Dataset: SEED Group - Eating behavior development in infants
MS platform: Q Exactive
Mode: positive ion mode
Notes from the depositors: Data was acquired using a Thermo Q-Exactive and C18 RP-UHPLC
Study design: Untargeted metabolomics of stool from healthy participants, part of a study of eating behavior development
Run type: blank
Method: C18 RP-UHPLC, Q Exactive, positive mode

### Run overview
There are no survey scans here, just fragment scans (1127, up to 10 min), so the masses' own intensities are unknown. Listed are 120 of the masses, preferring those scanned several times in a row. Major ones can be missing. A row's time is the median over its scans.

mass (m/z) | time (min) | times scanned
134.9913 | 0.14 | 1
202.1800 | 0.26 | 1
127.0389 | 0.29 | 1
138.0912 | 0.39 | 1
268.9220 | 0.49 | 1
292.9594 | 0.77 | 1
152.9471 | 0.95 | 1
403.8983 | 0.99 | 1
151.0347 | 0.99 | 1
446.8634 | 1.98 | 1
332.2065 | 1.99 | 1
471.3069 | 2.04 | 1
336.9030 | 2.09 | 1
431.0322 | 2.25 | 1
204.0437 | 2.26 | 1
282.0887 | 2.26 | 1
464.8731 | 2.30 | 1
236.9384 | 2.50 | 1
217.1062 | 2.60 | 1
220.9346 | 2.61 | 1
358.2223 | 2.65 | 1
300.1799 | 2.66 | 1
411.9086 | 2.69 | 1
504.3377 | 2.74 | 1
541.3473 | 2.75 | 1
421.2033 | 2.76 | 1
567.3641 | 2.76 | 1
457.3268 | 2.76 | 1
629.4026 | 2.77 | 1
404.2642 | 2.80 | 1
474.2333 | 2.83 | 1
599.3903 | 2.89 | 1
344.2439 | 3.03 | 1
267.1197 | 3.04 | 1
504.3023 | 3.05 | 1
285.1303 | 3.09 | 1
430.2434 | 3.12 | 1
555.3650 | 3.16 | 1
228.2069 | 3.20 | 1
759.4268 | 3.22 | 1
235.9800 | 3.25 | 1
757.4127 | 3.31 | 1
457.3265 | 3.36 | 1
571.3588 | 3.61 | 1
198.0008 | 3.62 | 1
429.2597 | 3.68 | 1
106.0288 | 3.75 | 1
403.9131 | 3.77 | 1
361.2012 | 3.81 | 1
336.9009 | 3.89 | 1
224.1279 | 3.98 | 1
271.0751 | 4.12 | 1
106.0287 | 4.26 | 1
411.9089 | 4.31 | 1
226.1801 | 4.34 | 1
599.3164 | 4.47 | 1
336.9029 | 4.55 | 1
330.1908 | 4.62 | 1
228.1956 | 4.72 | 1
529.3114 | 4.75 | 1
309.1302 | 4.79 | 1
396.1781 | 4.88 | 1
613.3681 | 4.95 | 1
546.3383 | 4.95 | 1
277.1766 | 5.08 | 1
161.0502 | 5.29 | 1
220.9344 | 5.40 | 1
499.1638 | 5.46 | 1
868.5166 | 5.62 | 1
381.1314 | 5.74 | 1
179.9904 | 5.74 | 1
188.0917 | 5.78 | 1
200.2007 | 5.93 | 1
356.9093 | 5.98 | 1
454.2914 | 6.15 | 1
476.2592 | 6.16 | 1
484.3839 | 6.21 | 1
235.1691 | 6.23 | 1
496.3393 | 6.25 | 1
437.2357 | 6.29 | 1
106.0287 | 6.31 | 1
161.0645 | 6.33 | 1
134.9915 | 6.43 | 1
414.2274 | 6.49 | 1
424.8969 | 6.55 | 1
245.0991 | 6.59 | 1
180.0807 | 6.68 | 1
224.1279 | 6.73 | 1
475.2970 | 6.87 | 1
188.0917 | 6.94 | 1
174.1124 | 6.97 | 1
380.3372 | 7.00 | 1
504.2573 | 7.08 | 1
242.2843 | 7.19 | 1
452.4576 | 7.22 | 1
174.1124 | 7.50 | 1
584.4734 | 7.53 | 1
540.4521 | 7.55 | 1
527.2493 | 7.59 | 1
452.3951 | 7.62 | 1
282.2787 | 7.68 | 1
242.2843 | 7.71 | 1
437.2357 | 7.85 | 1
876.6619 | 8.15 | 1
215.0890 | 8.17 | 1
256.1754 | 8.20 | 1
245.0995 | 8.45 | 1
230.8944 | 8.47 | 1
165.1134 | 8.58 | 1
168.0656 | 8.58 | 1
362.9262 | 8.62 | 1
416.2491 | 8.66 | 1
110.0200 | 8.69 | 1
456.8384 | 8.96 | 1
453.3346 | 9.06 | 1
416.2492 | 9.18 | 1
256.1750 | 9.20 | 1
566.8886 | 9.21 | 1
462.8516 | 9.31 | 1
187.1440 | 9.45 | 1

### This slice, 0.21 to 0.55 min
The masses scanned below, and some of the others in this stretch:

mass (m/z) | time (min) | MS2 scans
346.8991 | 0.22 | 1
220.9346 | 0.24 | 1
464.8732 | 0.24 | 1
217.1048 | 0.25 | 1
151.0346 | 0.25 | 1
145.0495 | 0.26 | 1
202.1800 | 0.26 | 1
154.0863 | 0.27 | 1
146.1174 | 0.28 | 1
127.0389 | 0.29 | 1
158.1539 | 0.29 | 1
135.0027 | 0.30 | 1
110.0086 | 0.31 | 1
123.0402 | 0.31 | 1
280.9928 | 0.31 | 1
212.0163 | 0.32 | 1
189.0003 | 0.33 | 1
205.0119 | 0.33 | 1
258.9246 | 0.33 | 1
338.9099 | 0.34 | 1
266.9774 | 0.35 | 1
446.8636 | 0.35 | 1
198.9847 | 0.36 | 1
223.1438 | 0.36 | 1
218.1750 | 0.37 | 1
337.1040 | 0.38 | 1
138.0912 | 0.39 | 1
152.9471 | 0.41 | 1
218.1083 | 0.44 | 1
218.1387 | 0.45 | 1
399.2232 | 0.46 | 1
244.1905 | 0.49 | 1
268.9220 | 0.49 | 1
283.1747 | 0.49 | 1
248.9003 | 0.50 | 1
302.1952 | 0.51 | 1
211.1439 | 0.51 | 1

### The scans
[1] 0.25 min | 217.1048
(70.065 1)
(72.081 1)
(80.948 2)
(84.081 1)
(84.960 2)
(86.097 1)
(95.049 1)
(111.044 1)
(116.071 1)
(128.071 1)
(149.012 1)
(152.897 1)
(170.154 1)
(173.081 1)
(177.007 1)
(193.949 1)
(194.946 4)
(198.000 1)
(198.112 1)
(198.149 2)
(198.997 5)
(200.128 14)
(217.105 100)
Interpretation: Likely inorganic or metal-containing ion. A better scan would help confirm this. Estimated probability 0.78.

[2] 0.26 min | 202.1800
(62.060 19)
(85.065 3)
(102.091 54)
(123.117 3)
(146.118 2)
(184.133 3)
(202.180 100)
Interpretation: 4-Hydroxy-1-(2-hydroxyethyl)-2,2,6,6-tetramethylpiperidine, C11H23NO2, [M+H]+, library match (level 2). SMILES CC1(C)CC(O)CC(C)(C)N1CCO.
Fragment ions:
- 62.060 = C2H8NO+
- 85.065 = C5H9O+
- 102.091 = C5H12NO+
- 123.117 = C9H15+
- 146.118 = C7H16NO2+ loss of C4H8
- 202.180 = C11H24NO2+ precursor

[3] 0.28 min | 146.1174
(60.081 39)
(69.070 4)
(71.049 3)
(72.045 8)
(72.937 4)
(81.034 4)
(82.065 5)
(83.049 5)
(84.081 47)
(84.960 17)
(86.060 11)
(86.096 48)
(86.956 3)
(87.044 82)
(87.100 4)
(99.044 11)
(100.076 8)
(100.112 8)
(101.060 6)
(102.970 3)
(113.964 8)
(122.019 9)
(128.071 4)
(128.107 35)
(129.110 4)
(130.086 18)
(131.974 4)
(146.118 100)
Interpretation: The ion is C7H16NO2+. Estimated probability 1.00.
Fragment ions:
- 60.081 = C3H10N+ loss of C4H6O2
- 69.070 = C5H9+ loss of C2H7NO2
- 71.049 = C4H7O+ loss of C3H9NO
- 72.045 = C3H6NO+ loss of C4H10O
- 82.065 = C5H8N+
- 83.049 = C5H7O+
- 84.081 = C5H10N+ loss of C2H6O2
- 86.060 = C4H8NO+ loss of C3H8O
- 86.096 = C5H12N+ loss of C2H4O2
- 87.044 = C4H7O2+ loss of C3H9N
- 100.076 = C5H10NO+ loss of C2H6O
- 100.112 = C6H14N+ loss of CH2O2
- 101.060 = C5H9O2+ loss of C2H7N
- 128.107 = C7H14NO+ loss of H2O
- 130.086 = C6H12NO2+ loss of CH4
- 146.118 = C7H16NO2+ precursor

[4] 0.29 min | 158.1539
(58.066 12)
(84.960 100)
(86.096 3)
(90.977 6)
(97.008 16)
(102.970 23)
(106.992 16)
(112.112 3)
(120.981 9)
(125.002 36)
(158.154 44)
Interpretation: Ion formula probably C9H20NO+. Some main peaks are unassigned, so the spectrum may be mixed.

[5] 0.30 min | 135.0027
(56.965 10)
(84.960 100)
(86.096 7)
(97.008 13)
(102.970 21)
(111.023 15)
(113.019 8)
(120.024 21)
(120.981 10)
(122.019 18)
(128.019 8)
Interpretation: Ion formula probably C2H3N2O5+. May be an in-source fragment. Some main peaks are unassigned, so the spectrum may be mixed.

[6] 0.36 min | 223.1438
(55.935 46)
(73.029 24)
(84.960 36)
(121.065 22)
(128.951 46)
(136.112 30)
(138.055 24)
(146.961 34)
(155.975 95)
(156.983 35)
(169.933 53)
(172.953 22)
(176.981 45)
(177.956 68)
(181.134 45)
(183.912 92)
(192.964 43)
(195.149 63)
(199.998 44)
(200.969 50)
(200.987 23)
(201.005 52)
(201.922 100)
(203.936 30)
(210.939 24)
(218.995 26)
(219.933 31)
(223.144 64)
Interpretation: Ion formula probably C12H19N2O2+. A better scan would help confirm this. Some main peaks are unassigned, so the spectrum may be mixed.

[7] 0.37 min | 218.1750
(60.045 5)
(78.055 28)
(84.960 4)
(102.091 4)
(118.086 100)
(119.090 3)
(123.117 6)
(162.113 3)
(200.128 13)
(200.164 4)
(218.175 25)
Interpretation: Likely formula C11H23NO3 ([M+H]+, ion C11H24NO3+). Estimated probability 0.97.
Fragment ions:
- 60.045 = C2H6NO+
- 78.055 = C2H8NO2+
- 102.091 = C5H12NO+
- 118.086 = C5H12NO2+
- 123.117 = C9H15+
- 218.175 = C11H24NO3+ precursor

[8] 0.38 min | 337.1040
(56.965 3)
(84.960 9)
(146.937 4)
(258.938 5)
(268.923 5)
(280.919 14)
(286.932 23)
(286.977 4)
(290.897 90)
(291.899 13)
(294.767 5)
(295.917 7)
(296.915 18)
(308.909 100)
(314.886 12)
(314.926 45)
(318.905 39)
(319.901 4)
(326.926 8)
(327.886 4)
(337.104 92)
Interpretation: The ion is C18H18NaO5+. Another ion of the same compound would help confirm this. Some main peaks are unassigned, so the spectrum may be mixed.

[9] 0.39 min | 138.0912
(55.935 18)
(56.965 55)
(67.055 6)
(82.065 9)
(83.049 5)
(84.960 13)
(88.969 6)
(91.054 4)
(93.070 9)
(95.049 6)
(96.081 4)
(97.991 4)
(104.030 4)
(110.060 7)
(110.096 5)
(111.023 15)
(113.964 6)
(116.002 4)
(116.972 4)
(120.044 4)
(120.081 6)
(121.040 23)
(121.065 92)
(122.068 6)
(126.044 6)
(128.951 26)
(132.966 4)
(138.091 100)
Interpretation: The ion is C8H12NO+.

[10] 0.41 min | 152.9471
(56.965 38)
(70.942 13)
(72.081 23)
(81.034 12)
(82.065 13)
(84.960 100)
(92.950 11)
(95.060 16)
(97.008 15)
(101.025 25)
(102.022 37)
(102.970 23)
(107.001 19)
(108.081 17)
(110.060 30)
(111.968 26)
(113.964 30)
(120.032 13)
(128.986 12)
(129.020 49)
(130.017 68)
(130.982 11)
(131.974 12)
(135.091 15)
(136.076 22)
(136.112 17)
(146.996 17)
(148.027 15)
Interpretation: No confident formula. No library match.

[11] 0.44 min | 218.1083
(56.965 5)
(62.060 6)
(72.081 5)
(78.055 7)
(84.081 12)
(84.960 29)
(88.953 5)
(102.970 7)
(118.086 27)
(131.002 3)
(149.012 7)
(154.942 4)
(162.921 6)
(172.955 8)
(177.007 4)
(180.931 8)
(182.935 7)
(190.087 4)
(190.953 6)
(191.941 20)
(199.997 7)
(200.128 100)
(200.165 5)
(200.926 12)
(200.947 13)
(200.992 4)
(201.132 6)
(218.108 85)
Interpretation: No confident formula. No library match.

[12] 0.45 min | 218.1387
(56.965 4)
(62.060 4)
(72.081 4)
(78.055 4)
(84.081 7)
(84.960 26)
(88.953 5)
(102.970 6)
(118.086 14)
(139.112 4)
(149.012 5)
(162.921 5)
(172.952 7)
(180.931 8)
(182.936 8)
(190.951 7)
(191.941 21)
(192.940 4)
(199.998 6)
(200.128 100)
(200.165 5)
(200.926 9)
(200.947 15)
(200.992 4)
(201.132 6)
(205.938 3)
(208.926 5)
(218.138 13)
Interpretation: Ion formula probably C10H20NO4+. Estimated probability 0.86.
Fragment ions:
- 72.081 = C4H10N+
- 84.081 = C5H10N+
- 118.086 = C5H12NO2+
- 200.128 = C10H18NO3+ loss of H2O
- 218.138 = C10H20NO4+ precursor

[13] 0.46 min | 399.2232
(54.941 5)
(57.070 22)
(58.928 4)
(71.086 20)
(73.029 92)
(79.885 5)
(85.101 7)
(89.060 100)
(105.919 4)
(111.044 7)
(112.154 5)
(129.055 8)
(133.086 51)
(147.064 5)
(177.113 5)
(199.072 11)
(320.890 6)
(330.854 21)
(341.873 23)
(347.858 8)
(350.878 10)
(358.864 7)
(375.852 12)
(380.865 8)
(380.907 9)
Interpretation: Ion formula probably C17H35O10+. Estimated probability 0.63.
Fragment ions:
- 57.070 = C4H9+
- 71.086 = C5H11+
- 73.029 = C3H5O2+
- 85.101 = C6H13+
- 89.060 = C4H9O2+
- 111.044 = C6H7O2+
- 129.055 = C6H9O3+
- 133.086 = C6H13O3+
- 147.064 = C6H11O4+
- 177.113 = C8H17O4+
Structure candidates for C17H34O10 [M+H]+, most likely first:
- 0.36 O=C(O)CCOCCOCCOCCOCCOCCOCCOCCO
- 0.64 other

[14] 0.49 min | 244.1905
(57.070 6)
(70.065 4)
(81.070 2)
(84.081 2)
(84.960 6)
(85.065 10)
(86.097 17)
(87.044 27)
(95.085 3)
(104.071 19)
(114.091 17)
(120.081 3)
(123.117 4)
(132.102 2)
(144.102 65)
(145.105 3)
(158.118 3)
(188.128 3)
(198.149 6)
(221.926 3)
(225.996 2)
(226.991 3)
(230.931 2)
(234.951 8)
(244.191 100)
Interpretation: Likely formula C13H25NO3 ([M+H]+, ion C13H26NO3+). Estimated probability 0.91. Likely class: Piperidines.
Fragment ions:
- 57.070 = C4H9+
- 70.065 = C4H8N+
- 85.065 = C5H9O+
- 86.097 = C5H12N+
- 87.044 = C4H7O2+
- 95.085 = C7H11+
- 104.071 = C4H10NO2+
- 114.091 = C6H12NO+
- 120.081 = C8H10N+
- 123.117 = C9H15+
- 144.102 = C7H14NO2+
- 158.118 = C8H16NO2+ loss of C5H10O
- 188.128 = C9H18NO3+ loss of C4H8
- 198.149 = C11H20NO2+ loss of C2H6O
- 244.191 = C13H26NO3+ precursor
Structure candidates for C13H25NO3 [M+H]+, most likely first:
- 0.13 CC(=O)OCCN1C(C)(C)CC(O)CC1(C)C (in silico)
- 0.06 CC1(C)CC(O)CC(C)(C)N1CCCC(=O)O
- 0.81 other

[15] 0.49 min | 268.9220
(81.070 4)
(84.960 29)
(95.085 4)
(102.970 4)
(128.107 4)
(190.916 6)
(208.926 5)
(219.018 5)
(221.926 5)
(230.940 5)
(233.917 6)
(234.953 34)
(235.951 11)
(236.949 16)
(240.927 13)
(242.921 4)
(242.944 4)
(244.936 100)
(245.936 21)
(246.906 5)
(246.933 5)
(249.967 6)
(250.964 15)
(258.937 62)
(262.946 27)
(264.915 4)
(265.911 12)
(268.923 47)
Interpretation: Likely inorganic or metal-containing ion. Estimated probability 0.80.

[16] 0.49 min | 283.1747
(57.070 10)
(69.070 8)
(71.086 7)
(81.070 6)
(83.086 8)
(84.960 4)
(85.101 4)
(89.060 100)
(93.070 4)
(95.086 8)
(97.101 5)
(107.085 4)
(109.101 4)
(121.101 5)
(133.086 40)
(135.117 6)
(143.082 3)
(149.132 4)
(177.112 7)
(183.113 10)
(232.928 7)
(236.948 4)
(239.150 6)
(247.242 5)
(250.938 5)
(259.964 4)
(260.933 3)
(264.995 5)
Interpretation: [M+H]+ of C12H26O7, probably Hexaethylene glycol, OCCOCCOCCOCCOCCOCCO. Estimated probability 0.79.
Fragment ions:
- 57.070 = C4H9+
- 69.070 = C5H9+
- 71.086 = C5H11+
- 81.070 = C6H9+
- 83.086 = C6H11+
- 89.060 = C4H9O2+ from *CCOCCO
- 95.086 = C7H11+
- 97.101 = C7H13+
- 121.101 = C9H13+
- 133.086 = C6H13O3+ from *CCOCCOCCO
- 135.117 = C10H15+
- 177.112 = C8H17O4+ from *CCOCCOCCOCCO
- 239.150 = C10H23O6+ loss of C2H4O
Structure candidates for C12H26O7 [M+H]+, most likely first:
- 0.79 Hexaethylene glycol, OCCOCCOCCOCCOCCOCCO
- 0.21 other

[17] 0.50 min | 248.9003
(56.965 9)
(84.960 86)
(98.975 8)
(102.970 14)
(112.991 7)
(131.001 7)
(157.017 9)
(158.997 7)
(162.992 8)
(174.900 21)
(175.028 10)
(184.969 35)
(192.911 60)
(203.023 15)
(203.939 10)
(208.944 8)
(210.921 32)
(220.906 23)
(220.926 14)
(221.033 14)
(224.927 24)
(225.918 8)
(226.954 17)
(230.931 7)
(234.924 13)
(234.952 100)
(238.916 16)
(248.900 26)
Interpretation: Likely inorganic or metal-containing ion. Estimated probability 0.80.

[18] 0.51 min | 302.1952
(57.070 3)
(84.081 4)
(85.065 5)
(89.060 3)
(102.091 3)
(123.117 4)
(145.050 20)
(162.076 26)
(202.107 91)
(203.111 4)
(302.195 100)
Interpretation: [M+H]+ of C15H27NO5, probably CC1(C)CC(O)CC(C)(C)N1CCOC(=O)CCC(=O)O. Estimated probability 0.73.
Fragment ions:
- 84.081 = C5H10N+ tetrahydropyridinium (piperidine type)
- 85.065 = C5H9O+
- 123.117 = C9H15+
- 145.050 = C6H9O4+ from *CCOC(=O)CCC(=O)O
- 162.076 = C6H12NO4+
- 202.107 = C9H16NO4+
- 302.195 = C15H28NO5+ precursor
Structure candidates for C15H27NO5 [M+H]+, most likely first:
- 0.73 CC1(C)CC(O)CC(C)(C)N1CCOC(=O)CCC(=O)O
- 0.27 other

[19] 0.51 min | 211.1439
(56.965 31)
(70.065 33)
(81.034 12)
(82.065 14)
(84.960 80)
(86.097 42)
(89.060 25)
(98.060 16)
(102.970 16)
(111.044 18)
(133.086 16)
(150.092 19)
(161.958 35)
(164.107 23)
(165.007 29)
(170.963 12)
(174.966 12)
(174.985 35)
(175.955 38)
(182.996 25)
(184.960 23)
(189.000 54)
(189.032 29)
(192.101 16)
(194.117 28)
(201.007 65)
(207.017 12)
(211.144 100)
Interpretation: The ion is C11H19N2O2+. Some main peaks are unassigned, so the spectrum may be mixed.

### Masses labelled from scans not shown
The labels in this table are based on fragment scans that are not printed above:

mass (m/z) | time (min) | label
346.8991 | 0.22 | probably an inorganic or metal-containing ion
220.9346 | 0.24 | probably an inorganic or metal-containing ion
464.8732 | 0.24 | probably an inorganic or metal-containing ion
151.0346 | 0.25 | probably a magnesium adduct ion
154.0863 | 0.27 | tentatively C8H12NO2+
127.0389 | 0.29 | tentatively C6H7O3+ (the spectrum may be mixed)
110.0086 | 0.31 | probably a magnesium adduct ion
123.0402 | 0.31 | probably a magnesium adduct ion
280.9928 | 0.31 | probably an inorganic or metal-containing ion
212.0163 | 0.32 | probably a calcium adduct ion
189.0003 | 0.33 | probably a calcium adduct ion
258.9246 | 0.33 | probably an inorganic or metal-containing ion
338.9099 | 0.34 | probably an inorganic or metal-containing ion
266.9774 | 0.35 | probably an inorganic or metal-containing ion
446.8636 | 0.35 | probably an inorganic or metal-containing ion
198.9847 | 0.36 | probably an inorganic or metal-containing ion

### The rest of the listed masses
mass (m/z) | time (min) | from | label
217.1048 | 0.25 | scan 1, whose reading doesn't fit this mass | no label
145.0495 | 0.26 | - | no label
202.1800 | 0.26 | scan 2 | putatively 4-Hydroxy-1-(2-hydroxyethyl)-2,2,6,6-tetramethylpiperidine, C11H23NO2 [M+H]+, usually a lab contaminant
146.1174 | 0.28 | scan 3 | C7H16NO2+
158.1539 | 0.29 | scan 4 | tentatively C9H20NO+ (the spectrum may be mixed)
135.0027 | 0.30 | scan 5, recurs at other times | tentatively C2H3N2O5+ (the spectrum may be mixed) (perhaps background, or a peak's tail)
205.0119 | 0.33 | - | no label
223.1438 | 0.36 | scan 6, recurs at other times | tentatively C12H19N2O2+ (the spectrum may be mixed) (perhaps background, or a peak's tail)
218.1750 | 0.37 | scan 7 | probably C11H23NO3 [M+H]+
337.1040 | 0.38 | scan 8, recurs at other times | probably C18H18NaO5+ (the spectrum may be mixed) (perhaps background, or a peak's tail)
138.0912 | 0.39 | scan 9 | probably C8H12NO+
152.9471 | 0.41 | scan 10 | no label
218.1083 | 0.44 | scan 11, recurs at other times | no label (perhaps background, or a peak's tail)
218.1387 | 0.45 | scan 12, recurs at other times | tentatively C10H20NO4+ (perhaps background, or a peak's tail)
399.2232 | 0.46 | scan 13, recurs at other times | tentatively C17H35O10+ (perhaps background, or a peak's tail)
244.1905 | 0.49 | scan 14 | probably C13H25NO3 [M+H]+
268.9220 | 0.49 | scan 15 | probably an inorganic or metal-containing ion
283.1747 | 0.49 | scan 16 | likely Hexaethylene glycol, C12H26O7 [M+H]+, usually a lab contaminant
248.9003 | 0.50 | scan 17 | probably an inorganic or metal-containing ion
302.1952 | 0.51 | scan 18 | likely CC1(C)CC(O)CC(C)(C)N1CCOC(=O)CCC(=O)O, C15H27NO5 [M+H]+, usually a lab contaminant
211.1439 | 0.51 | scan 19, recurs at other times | probably C11H19N2O2+ (the spectrum may be mixed) (perhaps background, or a peak's tail)